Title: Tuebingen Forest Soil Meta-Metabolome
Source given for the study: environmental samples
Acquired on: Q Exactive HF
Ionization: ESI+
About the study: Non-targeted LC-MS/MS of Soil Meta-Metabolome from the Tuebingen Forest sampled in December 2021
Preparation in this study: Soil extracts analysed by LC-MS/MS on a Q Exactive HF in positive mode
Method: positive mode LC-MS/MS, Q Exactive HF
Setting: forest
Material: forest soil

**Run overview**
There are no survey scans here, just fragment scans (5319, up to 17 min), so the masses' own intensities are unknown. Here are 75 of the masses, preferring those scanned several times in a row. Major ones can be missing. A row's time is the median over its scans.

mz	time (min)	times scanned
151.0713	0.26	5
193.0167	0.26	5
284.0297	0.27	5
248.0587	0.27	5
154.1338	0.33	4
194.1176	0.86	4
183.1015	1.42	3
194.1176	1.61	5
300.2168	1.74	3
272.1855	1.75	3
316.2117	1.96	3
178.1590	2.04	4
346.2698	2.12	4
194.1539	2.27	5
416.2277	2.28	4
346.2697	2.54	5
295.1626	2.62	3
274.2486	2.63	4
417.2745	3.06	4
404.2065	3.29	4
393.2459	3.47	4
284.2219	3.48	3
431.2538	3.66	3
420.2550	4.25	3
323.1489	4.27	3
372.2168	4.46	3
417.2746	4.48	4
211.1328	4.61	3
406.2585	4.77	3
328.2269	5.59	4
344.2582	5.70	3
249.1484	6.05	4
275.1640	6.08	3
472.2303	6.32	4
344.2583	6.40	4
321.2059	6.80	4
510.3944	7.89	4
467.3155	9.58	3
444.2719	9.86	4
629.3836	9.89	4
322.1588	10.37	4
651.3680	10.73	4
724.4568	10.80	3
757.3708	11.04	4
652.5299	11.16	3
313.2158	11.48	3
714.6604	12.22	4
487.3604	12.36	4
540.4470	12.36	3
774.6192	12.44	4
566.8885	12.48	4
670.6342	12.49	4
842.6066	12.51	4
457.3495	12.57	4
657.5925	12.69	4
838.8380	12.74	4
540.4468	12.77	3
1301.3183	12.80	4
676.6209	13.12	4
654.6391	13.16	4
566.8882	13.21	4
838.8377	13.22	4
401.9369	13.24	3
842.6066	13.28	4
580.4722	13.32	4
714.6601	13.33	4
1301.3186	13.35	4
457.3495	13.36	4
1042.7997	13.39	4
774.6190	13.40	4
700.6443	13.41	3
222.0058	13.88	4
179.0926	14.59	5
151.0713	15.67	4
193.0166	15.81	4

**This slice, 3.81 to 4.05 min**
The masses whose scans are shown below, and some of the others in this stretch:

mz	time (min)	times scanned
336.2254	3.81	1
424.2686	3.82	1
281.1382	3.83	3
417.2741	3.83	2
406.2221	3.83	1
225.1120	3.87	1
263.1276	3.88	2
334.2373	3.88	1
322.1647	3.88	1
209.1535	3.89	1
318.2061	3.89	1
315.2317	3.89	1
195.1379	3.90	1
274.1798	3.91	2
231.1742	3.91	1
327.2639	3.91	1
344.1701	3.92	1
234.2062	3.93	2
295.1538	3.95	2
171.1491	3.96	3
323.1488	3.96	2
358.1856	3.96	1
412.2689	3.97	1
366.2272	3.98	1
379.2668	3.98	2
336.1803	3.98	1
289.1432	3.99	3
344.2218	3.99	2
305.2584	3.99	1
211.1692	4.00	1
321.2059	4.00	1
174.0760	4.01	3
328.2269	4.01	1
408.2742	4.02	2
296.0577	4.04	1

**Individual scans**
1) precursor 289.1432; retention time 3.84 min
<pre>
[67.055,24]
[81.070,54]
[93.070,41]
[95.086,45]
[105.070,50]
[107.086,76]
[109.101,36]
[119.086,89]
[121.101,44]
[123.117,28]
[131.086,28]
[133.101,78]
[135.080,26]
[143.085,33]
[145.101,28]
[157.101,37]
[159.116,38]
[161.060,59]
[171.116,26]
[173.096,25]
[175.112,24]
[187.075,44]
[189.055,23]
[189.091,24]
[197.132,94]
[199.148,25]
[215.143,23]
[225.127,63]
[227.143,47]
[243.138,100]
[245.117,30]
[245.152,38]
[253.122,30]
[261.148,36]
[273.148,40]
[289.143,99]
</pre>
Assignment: The ion is C17H21O4+.
Annotated peaks:
289.143 = C17H21O4+ (precursor)
261.148 = C16H21O3+ (CO lost)
245.117 = C15H17O3+ (C2H4O lost)
243.138 = C16H19O2+ (CH2O2 lost)
227.143 = C16H19O+ (CH2O3 lost)
225.127 = C16H17O+ (CH2O2 + H2O lost)
215.143 = C15H19O+ (C2H2O3 lost)
199.148 = C15H19+ (C2H2O4 lost)
197.132 = C15H17+ (C2H4O4 lost)
189.091 = C12H13O2+
189.055 = C11H9O3+
187.075 = C12H11O2+
175.112 = C12H15O+
173.096 = C12H13O+
171.116 = C13H15+
161.060 = C10H9O2+
157.101 = C12H13+
143.085 = C11H11+
135.080 = C9H11O+
119.086 = C9H11+
109.101 = C8H13+
107.086 = C8H11+
105.070 = C8H9+
95.086 = C7H11+
93.070 = C7H9+
81.070 = C6H9+
67.055 = C5H7+

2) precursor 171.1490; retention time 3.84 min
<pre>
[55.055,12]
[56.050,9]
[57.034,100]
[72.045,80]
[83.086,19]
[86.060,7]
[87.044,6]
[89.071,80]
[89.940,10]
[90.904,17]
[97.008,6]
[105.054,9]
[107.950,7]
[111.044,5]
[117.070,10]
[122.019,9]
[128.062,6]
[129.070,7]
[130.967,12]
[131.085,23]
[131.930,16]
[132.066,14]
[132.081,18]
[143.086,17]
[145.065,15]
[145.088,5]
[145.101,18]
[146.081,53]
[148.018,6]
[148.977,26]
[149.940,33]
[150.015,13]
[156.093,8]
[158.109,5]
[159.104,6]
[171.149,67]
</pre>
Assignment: Likely formula C9H18N2O ([M+H]+, ion C9H19N2O+).
Annotated peaks:
171.149 = C9H19N2O+ (precursor)
89.071 = C3H9N2O+ (C6H10 lost)
86.060 = C4H8NO+ (C5H11N lost)
83.086 = C6H11+ (C3H8N2O lost)
72.045 = C3H6NO+ (C6H13N lost)
57.034 = C3H5O+
56.050 = C3H6N+
55.055 = C4H7+

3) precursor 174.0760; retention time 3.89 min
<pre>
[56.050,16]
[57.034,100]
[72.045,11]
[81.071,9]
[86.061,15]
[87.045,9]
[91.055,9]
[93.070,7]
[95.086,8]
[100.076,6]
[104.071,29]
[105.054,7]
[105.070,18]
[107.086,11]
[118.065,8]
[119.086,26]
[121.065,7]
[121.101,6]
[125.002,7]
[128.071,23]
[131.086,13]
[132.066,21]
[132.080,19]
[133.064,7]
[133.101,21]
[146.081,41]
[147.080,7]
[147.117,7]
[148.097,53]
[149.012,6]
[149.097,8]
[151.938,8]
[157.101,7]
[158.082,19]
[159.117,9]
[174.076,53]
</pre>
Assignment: The ion is C7H12NO4+.
Annotated peaks:
174.076 = C7H12NO4+ (precursor)
146.081 = C6H12NO3+ (CO lost)
132.066 = C5H10NO3+ (C2H2O lost)
128.071 = C6H10NO2+ (CH2O2 lost)
105.054 = C4H9O3+ (C3H3NO lost)
104.071 = C4H10NO2+ (C3H2O2 lost)
100.076 = C5H10NO+ (C2H2O3 lost)
87.045 = C4H7O2+ (C3H5NO2 lost)
86.061 = C4H8NO+ (C3H4O3 lost)
81.071 = C6H9+ (CH3NO4 lost)
72.045 = C3H6NO+
57.034 = C3H5O+
56.050 = C3H6N+

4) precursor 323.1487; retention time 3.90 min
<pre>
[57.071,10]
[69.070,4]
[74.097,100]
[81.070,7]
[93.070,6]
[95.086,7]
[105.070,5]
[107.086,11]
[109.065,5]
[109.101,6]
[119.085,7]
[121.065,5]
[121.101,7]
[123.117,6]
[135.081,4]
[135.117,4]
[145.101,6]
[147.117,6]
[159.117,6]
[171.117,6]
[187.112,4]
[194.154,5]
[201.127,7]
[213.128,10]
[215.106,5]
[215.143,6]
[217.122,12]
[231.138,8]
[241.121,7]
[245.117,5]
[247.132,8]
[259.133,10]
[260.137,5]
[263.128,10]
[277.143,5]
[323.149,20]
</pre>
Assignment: Likely formula C17H22O6 ([M+H]+, ion C17H23O6+). Some main peaks are unassigned, so the spectrum may be mixed.

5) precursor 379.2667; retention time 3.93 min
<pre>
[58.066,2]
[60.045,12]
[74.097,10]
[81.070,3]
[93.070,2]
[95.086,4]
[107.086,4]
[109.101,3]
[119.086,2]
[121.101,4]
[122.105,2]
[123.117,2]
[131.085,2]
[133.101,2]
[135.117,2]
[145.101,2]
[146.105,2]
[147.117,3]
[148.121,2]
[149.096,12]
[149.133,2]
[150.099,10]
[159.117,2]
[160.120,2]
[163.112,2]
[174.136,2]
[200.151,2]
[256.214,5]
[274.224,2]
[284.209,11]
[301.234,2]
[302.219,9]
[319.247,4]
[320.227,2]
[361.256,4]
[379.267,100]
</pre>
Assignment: Tentative composition C22H36NO4+. The selected precursor is its M+1 isotope peak.

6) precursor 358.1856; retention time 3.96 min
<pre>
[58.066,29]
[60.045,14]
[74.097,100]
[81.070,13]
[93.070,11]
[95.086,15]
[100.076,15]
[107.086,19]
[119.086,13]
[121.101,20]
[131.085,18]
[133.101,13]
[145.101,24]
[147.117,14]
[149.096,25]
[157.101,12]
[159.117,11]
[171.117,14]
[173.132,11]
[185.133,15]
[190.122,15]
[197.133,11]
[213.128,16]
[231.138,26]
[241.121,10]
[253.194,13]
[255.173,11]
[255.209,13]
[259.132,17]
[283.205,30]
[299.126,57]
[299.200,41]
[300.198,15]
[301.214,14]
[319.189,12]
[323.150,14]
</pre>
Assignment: The ion is C17H28NO7+. This scan alone may not settle the call.
Annotated peaks:
323.150 = C17H23O6+ (H2O + NH3 lost)
231.138 = C15H19O2+
213.128 = C15H17O+
197.133 = C15H17+
185.133 = C14H17+
171.117 = C13H15+
157.101 = C12H13+
119.086 = C9H11+
107.086 = C8H11+
95.086 = C7H11+
93.070 = C7H9+
81.070 = C6H9+

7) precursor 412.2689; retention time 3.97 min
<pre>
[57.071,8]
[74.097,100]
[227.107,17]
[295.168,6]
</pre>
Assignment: Tentative composition C22H38NO6+.
Annotated peaks:
74.097 = C4H12N+
57.071 = C4H9+

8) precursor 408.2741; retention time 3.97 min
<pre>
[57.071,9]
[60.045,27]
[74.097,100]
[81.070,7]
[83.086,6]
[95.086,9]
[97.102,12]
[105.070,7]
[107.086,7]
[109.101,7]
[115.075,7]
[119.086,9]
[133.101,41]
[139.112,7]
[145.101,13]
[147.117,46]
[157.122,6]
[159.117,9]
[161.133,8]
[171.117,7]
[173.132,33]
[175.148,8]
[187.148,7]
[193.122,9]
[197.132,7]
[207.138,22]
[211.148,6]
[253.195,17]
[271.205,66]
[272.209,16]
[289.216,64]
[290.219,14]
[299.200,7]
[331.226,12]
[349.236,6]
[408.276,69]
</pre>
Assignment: Tentative composition C23H38NO5+.
Annotated peaks:
408.276 = C23H38NO5+ (precursor)
289.216 = C19H29O2+
271.205 = C19H27O+
211.148 = C16H19+
207.138 = C13H19O2+
197.132 = C15H17+
193.122 = C12H17O2+
187.148 = C14H19+
175.148 = C13H19+
171.117 = C13H15+
161.133 = C12H17+
157.122 = C9H17O2+
139.112 = C9H15O+
119.086 = C9H11+
115.075 = C6H11O2+
109.101 = C8H13+
107.086 = C8H11+
105.070 = C8H9+
97.102 = C7H13+
95.086 = C7H11+
83.086 = C6H11+
81.070 = C6H9+
74.097 = C4H12N+
60.045 = C2H6NO+
57.071 = C4H9+

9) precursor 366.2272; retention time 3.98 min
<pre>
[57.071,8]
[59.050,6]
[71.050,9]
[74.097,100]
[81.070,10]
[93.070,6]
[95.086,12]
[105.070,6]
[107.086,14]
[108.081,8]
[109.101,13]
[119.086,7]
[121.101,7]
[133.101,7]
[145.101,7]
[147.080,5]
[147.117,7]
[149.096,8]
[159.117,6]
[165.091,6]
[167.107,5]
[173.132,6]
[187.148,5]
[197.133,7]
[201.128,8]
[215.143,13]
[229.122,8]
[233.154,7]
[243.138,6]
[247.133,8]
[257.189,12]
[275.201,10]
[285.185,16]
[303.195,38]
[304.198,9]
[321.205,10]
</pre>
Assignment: The ion is C20H32NO5+.
Annotated peaks:
285.185 = C19H25O2+
275.201 = C18H27O2+ (C2H5NO3 lost)
257.189 = C18H25O+
247.133 = C15H19O3+
233.154 = C15H21O2+
215.143 = C15H19O+
201.128 = C14H17O+
197.133 = C15H17+
187.148 = C14H19+
167.107 = C10H15O2+
165.091 = C10H13O2+
147.080 = C10H11O+
119.086 = C9H11+
109.101 = C8H13+
107.086 = C8H11+
105.070 = C8H9+
95.086 = C7H11+
93.070 = C7H9+
81.070 = C6H9+
71.050 = C4H7O+
59.050 = C3H7O+
57.071 = C4H9+

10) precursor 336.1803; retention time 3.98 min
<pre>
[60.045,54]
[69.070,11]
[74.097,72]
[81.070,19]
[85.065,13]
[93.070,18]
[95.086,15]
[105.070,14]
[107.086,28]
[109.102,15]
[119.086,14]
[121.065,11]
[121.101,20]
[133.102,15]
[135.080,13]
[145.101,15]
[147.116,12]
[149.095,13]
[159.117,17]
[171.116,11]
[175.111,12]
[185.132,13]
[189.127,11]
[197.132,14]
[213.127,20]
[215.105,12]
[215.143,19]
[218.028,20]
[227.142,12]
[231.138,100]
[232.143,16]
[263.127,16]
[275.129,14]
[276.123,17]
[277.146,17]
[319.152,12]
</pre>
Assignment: Tentative composition C18H26NO5+.
Annotated peaks:
276.123 = C15H18NO4+ (C3H8O lost)
275.129 = C16H19O4+ (C2H7NO lost)
231.138 = C15H19O2+
227.142 = C16H19O+
215.143 = C15H19O+
213.127 = C15H17O+
197.132 = C15H17+
185.132 = C14H17+
175.111 = C12H15O+
171.116 = C13H15+
135.080 = C9H11O+
121.065 = C8H9O+
119.086 = C9H11+
109.102 = C8H13+
107.086 = C8H11+
105.070 = C8H9+
95.086 = C7H11+
93.070 = C7H9+
85.065 = C5H9O+
81.070 = C6H9+
74.097 = C4H12N+
69.070 = C5H9+
60.045 = C2H6NO+

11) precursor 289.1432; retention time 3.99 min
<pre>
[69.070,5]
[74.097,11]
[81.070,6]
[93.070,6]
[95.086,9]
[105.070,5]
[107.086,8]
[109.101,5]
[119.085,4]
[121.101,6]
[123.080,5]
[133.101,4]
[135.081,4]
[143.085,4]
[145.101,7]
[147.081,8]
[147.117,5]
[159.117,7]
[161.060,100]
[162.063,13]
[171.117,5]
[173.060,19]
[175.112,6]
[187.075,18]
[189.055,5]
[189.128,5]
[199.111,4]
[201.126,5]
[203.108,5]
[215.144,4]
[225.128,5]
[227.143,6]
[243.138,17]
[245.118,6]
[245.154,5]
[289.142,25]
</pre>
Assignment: Likely formula C17H20O4 ([M+H]+, ion C17H21O4+). Likely class: Prenol lipids.
Structure candidates for C17H20O4 [M+H]+, most likely first:
CC1(C(=O)O)CCCC2(C)c3ccc(O)cc3C(=O)CC12, p=28%
not listed, p=72%
Annotated peaks:
289.142 = C17H21O4+ (precursor)
245.154 = C16H21O2+ (CO2 lost)
245.118 = C15H17O3+ (C2H4O lost)
243.138 = C16H19O2+ (CH2O2 lost)
227.143 = C16H19O+ (CH2O3 lost)
225.128 = C16H17O+ (CH2O2 + H2O lost)
215.144 = C15H19O+ (C2H2O3 lost)
203.108 = C13H15O2+ (C4H6O2 lost)
199.111 = C14H15O+ (C3H6O3 lost)
189.128 = C13H17O+
189.055 = C11H9O3+
187.075 = C12H11O2+
175.112 = C12H15O+
173.060 = C11H9O2+
171.117 = C13H15+
161.060 = C10H9O2+
147.081 = C10H11O+
143.085 = C11H11+
135.081 = C9H11O+
123.080 = C8H11O+
119.085 = C9H11+
109.101 = C8H13+
107.086 = C8H11+
105.070 = C8H9+
95.086 = C7H11+
93.070 = C7H9+
81.070 = C6H9+
69.070 = C5H9+

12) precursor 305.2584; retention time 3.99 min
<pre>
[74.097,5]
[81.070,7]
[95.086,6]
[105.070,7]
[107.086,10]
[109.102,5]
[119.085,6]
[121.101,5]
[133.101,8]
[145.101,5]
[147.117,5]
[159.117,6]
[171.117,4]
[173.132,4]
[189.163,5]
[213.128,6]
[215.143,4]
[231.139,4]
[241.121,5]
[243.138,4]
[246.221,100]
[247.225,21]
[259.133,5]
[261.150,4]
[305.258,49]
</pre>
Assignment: Tentative composition C19H33N2O+.
Annotated peaks:
305.258 = C19H33N2O+ (precursor)
246.221 = C17H28N+ (C2H5NO lost)
119.085 = C9H11+
109.102 = C8H13+
107.086 = C8H11+
105.070 = C8H9+
95.086 = C7H11+
81.070 = C6H9+
74.097 = C4H12N+

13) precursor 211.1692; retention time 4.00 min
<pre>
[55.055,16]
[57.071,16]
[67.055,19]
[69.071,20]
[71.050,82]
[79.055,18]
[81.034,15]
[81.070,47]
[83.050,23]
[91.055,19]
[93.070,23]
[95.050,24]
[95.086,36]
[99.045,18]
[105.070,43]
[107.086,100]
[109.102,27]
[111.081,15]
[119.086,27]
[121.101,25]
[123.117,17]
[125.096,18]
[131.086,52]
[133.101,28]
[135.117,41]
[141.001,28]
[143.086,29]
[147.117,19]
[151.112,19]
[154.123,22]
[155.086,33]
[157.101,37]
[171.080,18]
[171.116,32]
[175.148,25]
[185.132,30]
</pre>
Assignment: Likely formula C13H22O2 ([M+H]+, ion C13H23O2+).
Structure candidates for C13H22O2 [M+H]+, most likely first:
CC(=O)CCC=C(C)CCC(=O)C(C)C (in silico), p=9%
C=C1CCC(O)C(C)(C)C1CCC(C)=O, p=7%
4-(4-hydroxy-2,6,6-trimethylcyclohexen-1-yl)butan-2-one, CC(=O)CCC1=C(C)CC(O)CC1(C)C, p=4%
not listed, p=80%
Annotated peaks:
175.148 = C13H19+ (2 H2O lost)
151.112 = C10H15O+ (C3H8O lost)
125.096 = C8H13O+ (C5H10O lost)
111.081 = C7H11O+
109.102 = C8H13+
107.086 = C8H11+
105.070 = C8H9+
99.045 = C5H7O2+
95.086 = C7H11+
95.050 = C6H7O+
93.070 = C7H9+
91.055 = C7H7+
83.050 = C5H7O+
81.070 = C6H9+
81.034 = C5H5O+
79.055 = C6H7+
71.050 = C4H7O+
69.071 = C5H9+
67.055 = C5H7+
57.071 = C4H9+
55.055 = C4H7+

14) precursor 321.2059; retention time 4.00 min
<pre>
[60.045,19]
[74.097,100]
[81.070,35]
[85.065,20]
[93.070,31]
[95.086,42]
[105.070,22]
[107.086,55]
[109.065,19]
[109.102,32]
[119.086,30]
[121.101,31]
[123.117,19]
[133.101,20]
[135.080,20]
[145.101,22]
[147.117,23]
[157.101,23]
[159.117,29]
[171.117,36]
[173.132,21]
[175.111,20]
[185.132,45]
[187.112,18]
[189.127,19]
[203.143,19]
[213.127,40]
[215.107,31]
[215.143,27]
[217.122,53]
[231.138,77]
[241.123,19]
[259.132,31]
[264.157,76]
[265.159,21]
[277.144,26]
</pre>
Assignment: Likely formula C19H28O4 ([M+H]+, ion C19H29O4+).
Annotated peaks:
277.144 = C16H21O4+ (C3H8 lost)
259.132 = C16H19O3+
241.123 = C16H17O2+
231.138 = C15H19O2+ (C4H10O2 lost)
217.122 = C14H17O2+
215.143 = C15H19O+
203.143 = C14H19O+
189.127 = C13H17O+
187.112 = C13H15O+
185.132 = C14H17+
175.111 = C12H15O+
171.117 = C13H15+
157.101 = C12H13+
135.080 = C9H11O+
119.086 = C9H11+
109.102 = C8H13+
109.065 = C7H9O+
107.086 = C8H11+
105.070 = C8H9+
95.086 = C7H11+
93.070 = C7H9+
85.065 = C5H9O+
81.070 = C6H9+

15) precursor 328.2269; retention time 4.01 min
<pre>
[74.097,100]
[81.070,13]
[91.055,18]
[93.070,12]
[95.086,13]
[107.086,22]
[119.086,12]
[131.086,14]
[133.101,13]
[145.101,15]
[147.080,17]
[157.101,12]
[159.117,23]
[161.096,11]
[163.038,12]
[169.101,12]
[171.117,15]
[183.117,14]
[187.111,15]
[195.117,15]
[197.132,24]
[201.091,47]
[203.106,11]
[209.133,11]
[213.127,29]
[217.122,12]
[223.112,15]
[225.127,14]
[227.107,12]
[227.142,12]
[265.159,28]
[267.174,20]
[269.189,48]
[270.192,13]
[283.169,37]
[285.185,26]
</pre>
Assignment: Tentative composition C21H30NO2+.
Annotated peaks:
285.185 = C19H25O2+ (C2H5N lost)
265.159 = C19H21O+
227.107 = C15H15O2+
225.127 = C16H17O+
213.127 = C15H17O+
209.133 = C16H17+
203.106 = C13H15O2+
201.091 = C13H13O2+
197.132 = C15H17+
195.117 = C15H15+
187.111 = C13H15O+
183.117 = C14H15+
171.117 = C13H15+
169.101 = C13H13+
161.096 = C11H13O+
157.101 = C12H13+
147.080 = C10H11O+
119.086 = C9H11+
107.086 = C8H11+
95.086 = C7H11+
93.070 = C7H9+
91.055 = C7H7+
81.070 = C6H9+
74.097 = C4H12N+

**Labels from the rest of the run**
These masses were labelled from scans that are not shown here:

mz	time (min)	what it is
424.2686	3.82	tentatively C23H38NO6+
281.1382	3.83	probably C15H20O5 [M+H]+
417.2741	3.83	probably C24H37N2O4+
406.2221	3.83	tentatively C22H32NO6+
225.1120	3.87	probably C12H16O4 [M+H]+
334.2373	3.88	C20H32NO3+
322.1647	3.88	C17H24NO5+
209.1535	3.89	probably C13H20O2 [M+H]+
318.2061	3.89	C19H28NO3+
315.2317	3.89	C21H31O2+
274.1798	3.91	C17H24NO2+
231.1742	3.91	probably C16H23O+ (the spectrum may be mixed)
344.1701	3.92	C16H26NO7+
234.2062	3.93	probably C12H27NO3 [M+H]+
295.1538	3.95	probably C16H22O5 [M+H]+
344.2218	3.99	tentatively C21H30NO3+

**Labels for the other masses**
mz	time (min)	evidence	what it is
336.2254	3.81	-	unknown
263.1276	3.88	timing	probably [M+H-H2O]+ of the molecule that gives 281.1382 (C15H20O5)
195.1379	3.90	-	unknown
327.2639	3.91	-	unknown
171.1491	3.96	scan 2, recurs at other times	probably C9H18N2O [M+H]+ (perhaps background, or a peak's tail)
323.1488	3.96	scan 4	probably C17H22O6 [M+H]+ (the spectrum may be mixed)
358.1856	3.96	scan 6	probably C17H28NO7+
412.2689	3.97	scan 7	tentatively C22H38NO6+
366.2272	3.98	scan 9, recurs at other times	C20H32NO5+ (perhaps background, or a peak's tail)
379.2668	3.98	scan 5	perhaps an isotope peak of C22H36NO4+
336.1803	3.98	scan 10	tentatively C18H26NO5+
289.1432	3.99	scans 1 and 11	probably C17H20O4 [M+H]+
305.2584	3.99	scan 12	tentatively C19H33N2O+
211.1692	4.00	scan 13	probably C13H22O2 [M+H]+
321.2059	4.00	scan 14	probably C19H28O4 [M+H]+
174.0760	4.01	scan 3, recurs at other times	C7H12NO4+ (perhaps background, or a peak's tail)
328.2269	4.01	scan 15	tentatively C21H30NO2+
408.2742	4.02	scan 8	tentatively C23H38NO5+
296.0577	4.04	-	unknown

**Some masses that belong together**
- At 3.83 min, 2 masses probably come from one molecule, C15H20O5: 281.1382 [M+H]+ and 263.1276 [M+H-H2O]+.